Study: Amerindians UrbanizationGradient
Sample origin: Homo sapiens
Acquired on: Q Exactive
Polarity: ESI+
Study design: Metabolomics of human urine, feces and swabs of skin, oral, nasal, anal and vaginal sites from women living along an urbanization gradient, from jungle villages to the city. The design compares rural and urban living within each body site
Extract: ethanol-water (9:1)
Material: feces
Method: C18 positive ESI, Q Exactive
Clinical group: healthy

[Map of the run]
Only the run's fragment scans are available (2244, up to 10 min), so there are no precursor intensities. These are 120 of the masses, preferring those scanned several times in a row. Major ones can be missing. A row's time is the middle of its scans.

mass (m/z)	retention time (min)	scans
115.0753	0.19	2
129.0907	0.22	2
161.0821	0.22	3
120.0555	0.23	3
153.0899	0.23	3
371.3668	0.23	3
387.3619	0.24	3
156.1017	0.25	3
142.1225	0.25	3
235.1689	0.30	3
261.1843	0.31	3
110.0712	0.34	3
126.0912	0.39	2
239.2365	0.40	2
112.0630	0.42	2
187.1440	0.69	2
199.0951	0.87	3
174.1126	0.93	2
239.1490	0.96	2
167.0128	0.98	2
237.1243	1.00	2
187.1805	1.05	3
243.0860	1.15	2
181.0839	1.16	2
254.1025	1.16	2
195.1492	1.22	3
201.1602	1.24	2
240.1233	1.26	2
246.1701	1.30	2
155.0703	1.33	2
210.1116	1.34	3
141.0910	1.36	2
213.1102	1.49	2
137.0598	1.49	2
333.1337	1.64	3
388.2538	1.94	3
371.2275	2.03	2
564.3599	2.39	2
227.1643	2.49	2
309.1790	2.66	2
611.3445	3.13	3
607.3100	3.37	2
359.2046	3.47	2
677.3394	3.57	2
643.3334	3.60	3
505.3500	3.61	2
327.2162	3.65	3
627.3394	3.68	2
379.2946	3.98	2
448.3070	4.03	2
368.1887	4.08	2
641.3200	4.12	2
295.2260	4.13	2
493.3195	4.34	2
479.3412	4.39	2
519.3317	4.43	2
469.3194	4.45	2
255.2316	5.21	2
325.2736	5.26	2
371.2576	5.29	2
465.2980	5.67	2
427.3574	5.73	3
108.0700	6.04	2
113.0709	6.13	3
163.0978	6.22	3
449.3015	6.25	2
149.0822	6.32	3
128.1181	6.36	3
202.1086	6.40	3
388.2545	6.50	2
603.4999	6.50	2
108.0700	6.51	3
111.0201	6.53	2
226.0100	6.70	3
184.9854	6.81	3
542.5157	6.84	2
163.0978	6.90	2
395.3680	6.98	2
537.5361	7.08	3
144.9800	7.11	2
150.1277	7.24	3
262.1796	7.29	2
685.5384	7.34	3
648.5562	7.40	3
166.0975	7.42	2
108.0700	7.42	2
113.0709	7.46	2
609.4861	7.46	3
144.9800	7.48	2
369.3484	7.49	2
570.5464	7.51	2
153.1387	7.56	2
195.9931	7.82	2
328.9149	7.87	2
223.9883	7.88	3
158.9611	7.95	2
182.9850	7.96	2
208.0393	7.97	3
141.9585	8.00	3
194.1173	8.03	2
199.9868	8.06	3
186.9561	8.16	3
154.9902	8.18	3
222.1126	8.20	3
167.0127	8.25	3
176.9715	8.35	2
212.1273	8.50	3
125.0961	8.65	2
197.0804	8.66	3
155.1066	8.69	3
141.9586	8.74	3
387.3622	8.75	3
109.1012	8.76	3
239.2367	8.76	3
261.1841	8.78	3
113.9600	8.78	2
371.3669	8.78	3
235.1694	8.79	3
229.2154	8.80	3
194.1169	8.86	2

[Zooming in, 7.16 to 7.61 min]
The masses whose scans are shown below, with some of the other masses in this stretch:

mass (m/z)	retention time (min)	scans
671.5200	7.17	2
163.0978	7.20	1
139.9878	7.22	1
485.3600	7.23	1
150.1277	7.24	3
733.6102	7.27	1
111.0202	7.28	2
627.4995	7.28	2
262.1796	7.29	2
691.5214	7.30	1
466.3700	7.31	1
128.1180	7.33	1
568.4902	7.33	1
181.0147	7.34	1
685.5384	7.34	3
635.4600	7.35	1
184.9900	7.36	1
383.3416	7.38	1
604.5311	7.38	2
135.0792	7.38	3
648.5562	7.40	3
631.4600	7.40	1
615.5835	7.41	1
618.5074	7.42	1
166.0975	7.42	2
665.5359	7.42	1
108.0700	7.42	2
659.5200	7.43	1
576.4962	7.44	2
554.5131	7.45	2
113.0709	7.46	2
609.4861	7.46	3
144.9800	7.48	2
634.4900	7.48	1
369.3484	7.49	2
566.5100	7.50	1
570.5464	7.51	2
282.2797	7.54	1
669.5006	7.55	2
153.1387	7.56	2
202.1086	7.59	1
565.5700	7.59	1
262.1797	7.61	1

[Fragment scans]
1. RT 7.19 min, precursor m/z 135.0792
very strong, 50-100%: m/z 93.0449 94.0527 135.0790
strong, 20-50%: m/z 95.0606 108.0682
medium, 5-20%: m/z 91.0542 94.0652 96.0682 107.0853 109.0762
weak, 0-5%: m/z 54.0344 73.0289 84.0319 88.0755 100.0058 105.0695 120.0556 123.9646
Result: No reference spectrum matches. No confident formula. Precursor loses HCN to 108.0682. By mass alone: 107.0853 C8H11+, 95.0606 C5H7N2+, 94.0652 C6H8N+, 93.0449 C5H5N2+, 91.0542 C7H7+.

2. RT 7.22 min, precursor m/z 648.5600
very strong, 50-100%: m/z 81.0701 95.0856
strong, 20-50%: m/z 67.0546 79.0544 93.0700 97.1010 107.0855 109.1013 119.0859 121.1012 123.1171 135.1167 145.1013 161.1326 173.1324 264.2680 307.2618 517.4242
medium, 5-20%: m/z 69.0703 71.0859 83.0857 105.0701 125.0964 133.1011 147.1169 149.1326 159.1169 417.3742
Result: Tentative composition C40H74NO5+. Confidence 0.74.
Assigned peaks: 517.4242 C33H57O4+ (loss of C7H17NO); 417.3742 C28H49O2+; 307.2618 C20H35O2+; 264.2680 C18H34N+; 173.1324 C13H17+; 161.1326 C12H17+; 159.1169 C12H15+; 149.1326 C11H17+; 147.1169 C11H15+; 145.1013 C11H13+; 135.1167 C10H15+; 133.1011 C10H13+; 125.0964 C8H13O+; 123.1171 C9H15+; 119.0859 C9H11+; 109.1013 C8H13+; 107.0855 C8H11+; 105.0701 C8H9+; 97.1010 C7H13+; 95.0856 C7H11+; 93.0700 C7H9+; 83.0857 C6H11+; 81.0701 C6H9+; 79.0544 C6H7+; 71.0859 C5H11+; 69.0703 C5H9+; 67.0546 C5H7+

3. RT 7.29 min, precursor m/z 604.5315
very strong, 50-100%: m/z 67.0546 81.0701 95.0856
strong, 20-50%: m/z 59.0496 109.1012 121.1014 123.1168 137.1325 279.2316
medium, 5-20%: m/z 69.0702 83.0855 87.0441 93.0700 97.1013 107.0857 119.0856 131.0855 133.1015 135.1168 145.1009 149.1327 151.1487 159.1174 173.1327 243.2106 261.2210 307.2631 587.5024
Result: Likely formula C38H66O4 ([M+NH4]+, ion C38H70NO4+). Confidence 0.97.
Assigned peaks: 587.5024 C38H67O4+ (loss of NH3); 307.2631 C20H35O2+; 279.2316 C18H31O2+; 261.2210 C18H29O+; 243.2106 C18H27+; 173.1327 C13H17+; 159.1174 C12H15+; 151.1487 C11H19+; 149.1327 C11H17+; 145.1009 C11H13+; 137.1325 C10H17+; 135.1168 C10H15+; 133.1015 C10H13+; 131.0855 C10H11+; 123.1168 C9H15+; 119.0856 C9H11+; 109.1012 C8H13+; 107.0857 C8H11+; 97.1013 C7H13+; 95.0856 C7H11+; 93.0700 C7H9+; 87.0441 C4H7O2+; 83.0855 C6H11+; 81.0701 C6H9+; 69.0702 C5H9+; 67.0546 C5H7+; 59.0496 C3H7O+

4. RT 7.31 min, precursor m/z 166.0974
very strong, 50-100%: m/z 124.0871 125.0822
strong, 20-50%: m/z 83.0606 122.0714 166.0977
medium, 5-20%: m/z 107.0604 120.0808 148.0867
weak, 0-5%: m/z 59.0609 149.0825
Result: Likely formula C8H11N3O ([M+H]+, ion C8H12N3O+). Confidence 0.88.
Chance of each structure for C8H11N3O [M+H]+: N-[(2-methylpyrimidin-4-yl)methyl]acetamide, CC(=O)NCc1ccnc(C)n1 5%; CC(=O)Cc1cnc(C)nc1N (in silico) 5%; Cc1ncc(CCC=O)c(N)n1 (in silico) 3%; not listed 87%
Assigned peaks: 166.0977 C8H12N3O+ precursor; 148.0867 C8H10N3+ (loss of H2O); 124.0871 C6H10N3+ (loss of C2H2O); 122.0714 C6H8N3+ (loss of C2H4O); 107.0604 C6H7N2+ (loss of C2H5NO); 83.0606 C4H7N2+ (loss of C4H5NO)

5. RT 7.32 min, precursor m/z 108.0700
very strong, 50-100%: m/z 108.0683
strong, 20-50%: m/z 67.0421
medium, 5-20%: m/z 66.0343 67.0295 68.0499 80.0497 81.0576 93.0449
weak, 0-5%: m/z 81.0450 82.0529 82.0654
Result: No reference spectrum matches. No confident formula. By mass alone: 93.0449 C5H5N2+, 81.0450 C4H5N2+, 80.0497 C5H6N+, 68.0499 C4H6N+, 67.0295 C3H3N2+, 66.0343 C4H4N+.

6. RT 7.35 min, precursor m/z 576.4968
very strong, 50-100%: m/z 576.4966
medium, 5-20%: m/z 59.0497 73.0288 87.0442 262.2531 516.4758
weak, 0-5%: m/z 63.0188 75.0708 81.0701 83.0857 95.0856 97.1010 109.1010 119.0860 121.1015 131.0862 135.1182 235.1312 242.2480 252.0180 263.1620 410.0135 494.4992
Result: Likely formula C34H67NO4 ([M+Na]+, ion C34H67NNaO4+). Another ion of the same compound would help confirm this. Confidence 0.77.
Assigned peaks: 576.4966 C34H67NNaO4+ precursor; 516.4758 C32H63NNaO2+ (loss of C2H4O2); 263.1620 C14H24NaO3+; 262.2531 C18H32N+; 242.2480 C15H32NO+; 235.1312 C12H20NaO3+; 131.0862 C10H11+; 119.0860 C9H11+; 109.1010 C8H13+; 97.1010 C7H13+; 95.0856 C7H11+; 87.0442 C4H7O2+; 83.0857 C6H11+; 81.0701 C6H9+; 73.0288 C3H5O2+; 59.0497 C3H7O+

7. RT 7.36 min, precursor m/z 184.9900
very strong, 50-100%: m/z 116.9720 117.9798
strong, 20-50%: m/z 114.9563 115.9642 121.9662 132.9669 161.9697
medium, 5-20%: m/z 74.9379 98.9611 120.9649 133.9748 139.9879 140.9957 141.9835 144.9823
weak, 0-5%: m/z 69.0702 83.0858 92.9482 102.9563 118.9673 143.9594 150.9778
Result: Likely inorganic or metal-containing ion. Confidence 0.80.

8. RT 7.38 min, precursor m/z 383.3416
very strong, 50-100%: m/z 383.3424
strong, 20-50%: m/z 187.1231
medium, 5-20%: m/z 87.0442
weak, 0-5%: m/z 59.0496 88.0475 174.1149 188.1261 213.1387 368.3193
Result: Composition C26H43N2+; not identified further. Confidence 0.91.
Assigned peaks: 383.3424 C26H43N2+ precursor; 368.3193 C25H40N2+•; 187.1231 C12H15N2+ (loss of C14H28)

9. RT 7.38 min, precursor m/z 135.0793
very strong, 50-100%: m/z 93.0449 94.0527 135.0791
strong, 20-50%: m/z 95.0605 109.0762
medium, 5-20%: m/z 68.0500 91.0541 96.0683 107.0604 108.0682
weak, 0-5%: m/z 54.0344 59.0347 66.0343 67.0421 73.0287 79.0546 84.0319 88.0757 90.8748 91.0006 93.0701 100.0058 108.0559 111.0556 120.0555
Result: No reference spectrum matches. No confident formula. Precursor loses HCN to 108.0682. By mass alone: 107.0604 C6H7N2+, 95.0605 C5H7N2+, 93.0449 C5H5N2+, 91.0541 C7H7+, 68.0500 C4H6N+.

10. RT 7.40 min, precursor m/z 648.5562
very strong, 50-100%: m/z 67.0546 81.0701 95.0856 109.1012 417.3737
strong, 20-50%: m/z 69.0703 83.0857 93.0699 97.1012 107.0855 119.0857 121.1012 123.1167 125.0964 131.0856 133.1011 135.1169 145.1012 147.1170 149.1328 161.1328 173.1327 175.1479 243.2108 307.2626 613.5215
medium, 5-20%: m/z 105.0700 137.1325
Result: Tentative composition C40H74NO5+. Confidence 0.74.
Assigned peaks: 613.5215 C40H69O4+ (loss of H2O + NH3); 417.3737 C28H49O2+; 307.2626 C20H35O2+; 243.2108 C18H27+; 175.1479 C13H19+; 173.1327 C13H17+; 161.1328 C12H17+; 149.1328 C11H17+; 147.1170 C11H15+; 145.1012 C11H13+; 137.1325 C10H17+; 135.1169 C10H15+; 133.1011 C10H13+; 131.0856 C10H11+; 125.0964 C8H13O+; 123.1167 C9H15+; 119.0857 C9H11+; 109.1012 C8H13+; 107.0855 C8H11+; 105.0700 C8H9+; 97.1012 C7H13+; 95.0856 C7H11+; 93.0699 C7H9+; 83.0857 C6H11+; 81.0701 C6H9+; 69.0703 C5H9+; 67.0546 C5H7+

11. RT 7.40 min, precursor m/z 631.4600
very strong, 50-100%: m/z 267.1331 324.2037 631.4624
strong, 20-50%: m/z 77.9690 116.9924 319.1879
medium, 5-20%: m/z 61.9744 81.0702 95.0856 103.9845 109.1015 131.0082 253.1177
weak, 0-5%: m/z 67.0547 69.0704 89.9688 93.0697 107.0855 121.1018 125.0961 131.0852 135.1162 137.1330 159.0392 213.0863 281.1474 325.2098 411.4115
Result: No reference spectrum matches. No confident formula. By mass alone: 109.1015 C8H13+, 95.0856 C7H11+, 81.0702 C6H9+.

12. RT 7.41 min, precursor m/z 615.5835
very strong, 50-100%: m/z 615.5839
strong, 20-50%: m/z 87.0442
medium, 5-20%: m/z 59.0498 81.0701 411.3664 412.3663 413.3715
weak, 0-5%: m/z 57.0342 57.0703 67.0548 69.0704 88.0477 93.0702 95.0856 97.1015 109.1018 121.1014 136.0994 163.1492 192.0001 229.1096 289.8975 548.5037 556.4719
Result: Tentative composition C38H76N2NaO2+. Another ion of the same compound would help confirm this. Confidence 0.72.
Assigned peaks: 615.5839 C38H76N2NaO2+ precursor; 109.1018 C8H13+; 97.1015 C7H13+; 95.0856 C7H11+; 93.0702 C7H9+; 87.0442 C4H7O2+; 81.0701 C6H9+; 69.0704 C5H9+; 67.0548 C5H7+; 59.0498 C3H7O+; 57.0342 C3H5O+

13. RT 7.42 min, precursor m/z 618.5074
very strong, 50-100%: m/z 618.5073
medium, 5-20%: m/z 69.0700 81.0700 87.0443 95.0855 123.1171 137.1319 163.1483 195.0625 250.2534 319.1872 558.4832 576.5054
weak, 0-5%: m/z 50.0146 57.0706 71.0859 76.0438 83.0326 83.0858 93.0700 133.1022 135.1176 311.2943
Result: Tentative composition C38H68NO5+. A better scan would help confirm this. Confidence 0.73.
Assigned peaks: 618.5073 C38H68NO5+ precursor; 311.2943 C20H39O2+; 250.2534 C17H32N+; 163.1483 C12H19+; 137.1319 C10H17+; 135.1176 C10H15+; 133.1022 C10H13+; 123.1171 C9H15+; 95.0855 C7H11+; 93.0700 C7H9+; 87.0443 C4H7O2+; 83.0858 C6H11+; 81.0700 C6H9+; 71.0859 C5H11+; 69.0700 C5H9+; 57.0706 C4H9+; 50.0146 C4H2+•

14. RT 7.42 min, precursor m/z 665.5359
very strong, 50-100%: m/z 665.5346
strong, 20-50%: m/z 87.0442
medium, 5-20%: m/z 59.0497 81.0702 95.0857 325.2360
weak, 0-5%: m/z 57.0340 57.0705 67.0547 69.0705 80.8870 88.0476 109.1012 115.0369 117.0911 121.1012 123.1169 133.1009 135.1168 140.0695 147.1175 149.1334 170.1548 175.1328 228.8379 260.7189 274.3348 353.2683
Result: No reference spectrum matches. Candidate ion formulas, none certain: C40H73O7+, score 0.69. The first would be C40H72O7 as [M+H]+. Under C40H73O7+: fragments: 353.2683 C21H37O4+, 325.2360 C19H33O4+, 175.1328 C9H19O3+, 147.1175 C11H15+, 133.1009 C10H13+, 117.0911 C6H13O2+, 109.1012 C8H13+, 95.0857 C7H11+, 87.0442 C4H7O2+, 81.0702 C6H9+, 69.0705 C5H9+, 67.0547 C5H7+, 59.0497 C3H7O+, 57.0705 C4H9+, 57.0340 C3H5O+.

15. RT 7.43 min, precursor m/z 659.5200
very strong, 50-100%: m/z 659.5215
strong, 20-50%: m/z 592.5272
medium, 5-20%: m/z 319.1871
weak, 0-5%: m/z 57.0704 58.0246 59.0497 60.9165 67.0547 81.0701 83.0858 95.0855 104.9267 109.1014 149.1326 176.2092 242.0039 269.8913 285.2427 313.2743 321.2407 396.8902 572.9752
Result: Tentative composition C39H72NaO6+. A better scan would help confirm this.

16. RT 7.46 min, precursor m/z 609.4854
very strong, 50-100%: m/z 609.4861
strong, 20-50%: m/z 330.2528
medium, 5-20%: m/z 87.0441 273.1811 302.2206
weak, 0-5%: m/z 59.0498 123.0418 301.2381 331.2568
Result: Elutes with scan 3, and together they fit one molecule, C38H66O4, as [M+NH4]+ there and [M+Na]+ here. Tentatively the lipid FA 36:5;O2 ethyl ester (C38H66O4, [M+Na]+). Another ion of the same compound would help confirm this. Confidence 0.66.
Assigned peaks: 609.4861 C38H66NaO4+ precursor; 273.1811 C16H26NaO2+; 123.0418 C5H8NaO2+; 87.0441 C4H7O2+; 59.0498 C3H7O+

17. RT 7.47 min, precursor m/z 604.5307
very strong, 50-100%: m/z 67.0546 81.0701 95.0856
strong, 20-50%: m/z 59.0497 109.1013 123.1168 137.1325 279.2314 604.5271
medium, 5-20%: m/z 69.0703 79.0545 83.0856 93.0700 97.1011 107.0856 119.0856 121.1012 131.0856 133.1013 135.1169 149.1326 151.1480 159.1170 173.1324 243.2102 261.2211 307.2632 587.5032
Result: Comes out with scan 16, and together they fit one molecule, C38H66O4, as [M+Na]+ there and [M+NH4]+ here. So this ion is probably C38H70NO4+.
Assigned peaks: 604.5271 C38H70NO4+ precursor; 587.5032 C38H67O4+ (loss of NH3); 307.2632 C20H35O2+; 279.2314 C18H31O2+; 261.2211 C18H29O+; 243.2102 C18H27+; 173.1324 C13H17+; 159.1170 C12H15+; 151.1480 C11H19+; 149.1326 C11H17+; 137.1325 C10H17+; 135.1169 C10H15+; 133.1013 C10H13+; 131.0856 C10H11+; 123.1168 C9H15+; 119.0856 C9H11+; 109.1013 C8H13+; 107.0856 C8H11+; 97.1011 C7H13+; 95.0856 C7H11+; 93.0700 C7H9+; 83.0856 C6H11+; 81.0701 C6H9+; 79.0545 C6H7+; 69.0703 C5H9+; 67.0546 C5H7+; 59.0497 C3H7O+

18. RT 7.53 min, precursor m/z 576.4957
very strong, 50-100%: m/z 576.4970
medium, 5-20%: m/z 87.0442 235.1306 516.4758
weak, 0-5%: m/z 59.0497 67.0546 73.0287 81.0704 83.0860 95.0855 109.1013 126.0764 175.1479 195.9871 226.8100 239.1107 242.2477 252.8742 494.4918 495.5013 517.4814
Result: Likely formula C34H67NO4 ([M+Na]+, ion C34H67NNaO4+). Confidence 0.82.
Assigned peaks: 576.4970 C34H67NNaO4+ precursor; 516.4758 C32H63NNaO2+ (loss of C2H4O2); 494.4918 C32H64NO2+ (loss of C2H3NaO2); 242.2477 C15H32NO+; 235.1306 C12H20NaO3+; 175.1479 C13H19+; 109.1013 C8H13+; 95.0855 C7H11+; 87.0442 C4H7O2+; 83.0860 C6H11+; 81.0704 C6H9+; 73.0287 C3H5O2+; 67.0546 C5H7+; 59.0497 C3H7O+

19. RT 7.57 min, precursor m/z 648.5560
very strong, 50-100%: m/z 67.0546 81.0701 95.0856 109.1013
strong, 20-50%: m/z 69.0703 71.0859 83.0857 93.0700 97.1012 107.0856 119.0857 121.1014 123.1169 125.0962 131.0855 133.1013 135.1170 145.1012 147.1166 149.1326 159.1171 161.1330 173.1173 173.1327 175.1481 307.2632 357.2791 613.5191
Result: Tentative composition C40H74NO5+. Confidence 0.74.
Assigned peaks: 613.5191 C40H69O4+ (loss of H2O + NH3); 307.2632 C20H35O2+; 175.1481 C13H19+; 173.1327 C13H17+; 173.1173 C9H17O3+; 161.1330 C12H17+; 159.1171 C12H15+; 149.1326 C11H17+; 147.1166 C11H15+; 145.1012 C11H13+; 135.1170 C10H15+; 133.1013 C10H13+; 131.0855 C10H11+; 125.0962 C8H13O+; 123.1169 C9H15+; 119.0857 C9H11+; 109.1013 C8H13+; 107.0856 C8H11+; 97.1012 C7H13+; 95.0856 C7H11+; 93.0700 C7H9+; 83.0857 C6H11+; 81.0701 C6H9+; 71.0859 C5H11+; 69.0703 C5H9+; 67.0546 C5H7+

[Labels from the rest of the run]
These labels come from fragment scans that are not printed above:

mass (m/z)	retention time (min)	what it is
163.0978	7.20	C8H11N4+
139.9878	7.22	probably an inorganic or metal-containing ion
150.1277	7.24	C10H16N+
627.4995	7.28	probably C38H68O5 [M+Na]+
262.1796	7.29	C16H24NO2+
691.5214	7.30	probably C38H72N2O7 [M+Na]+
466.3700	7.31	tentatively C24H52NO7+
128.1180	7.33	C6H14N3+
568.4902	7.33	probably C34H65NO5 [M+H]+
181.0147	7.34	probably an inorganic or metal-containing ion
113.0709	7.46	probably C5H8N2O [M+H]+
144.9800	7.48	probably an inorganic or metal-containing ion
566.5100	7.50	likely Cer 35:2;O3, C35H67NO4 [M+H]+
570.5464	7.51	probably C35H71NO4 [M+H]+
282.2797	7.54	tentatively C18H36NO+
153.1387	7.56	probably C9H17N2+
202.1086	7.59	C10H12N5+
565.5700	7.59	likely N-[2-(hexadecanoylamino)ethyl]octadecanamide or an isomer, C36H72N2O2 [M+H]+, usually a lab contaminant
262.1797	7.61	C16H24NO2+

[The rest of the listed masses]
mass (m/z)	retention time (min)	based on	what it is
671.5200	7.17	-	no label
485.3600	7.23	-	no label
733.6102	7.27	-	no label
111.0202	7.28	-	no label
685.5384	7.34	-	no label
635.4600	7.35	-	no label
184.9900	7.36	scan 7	probably an inorganic or metal-containing ion
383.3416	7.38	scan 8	C26H43N2+
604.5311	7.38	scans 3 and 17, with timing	probably [M+NH4]+ of the molecule that gives 609.4861 (tentatively FA 36:5;O2 ethyl ester)
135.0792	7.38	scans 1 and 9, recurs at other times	no label (perhaps background, or a peak's tail)
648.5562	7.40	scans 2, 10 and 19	tentatively C40H74NO5+
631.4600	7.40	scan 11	no label
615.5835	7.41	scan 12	tentatively C38H76N2NaO2+
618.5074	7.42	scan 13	tentatively C38H68NO5+
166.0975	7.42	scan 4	probably C8H11N3O [M+H]+
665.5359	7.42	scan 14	no label
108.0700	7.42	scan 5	no label
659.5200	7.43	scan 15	tentatively C39H72NaO6+
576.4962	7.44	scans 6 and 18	probably C34H67NO4 [M+Na]+
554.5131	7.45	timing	probably [M+H]+ of the molecule that gives 576.4962 (C34H67NO4)
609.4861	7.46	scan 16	tentatively FA 36:5;O2 ethyl ester, C38H66O4 [M+Na]+
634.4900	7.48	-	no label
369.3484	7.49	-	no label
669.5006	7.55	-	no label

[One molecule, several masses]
- At 7.44 min, 2 masses probably come from one molecule, C34H67NO4: 576.4962 [M+Na]+ and 554.5131 [M+H]+.
- At 7.46 min, 2 masses probably come from one molecule, tentatively FA 36:5;O2 ethyl ester (C38H66O4): 609.4861 [M+Na]+ and 604.5311 [M+NH4]+.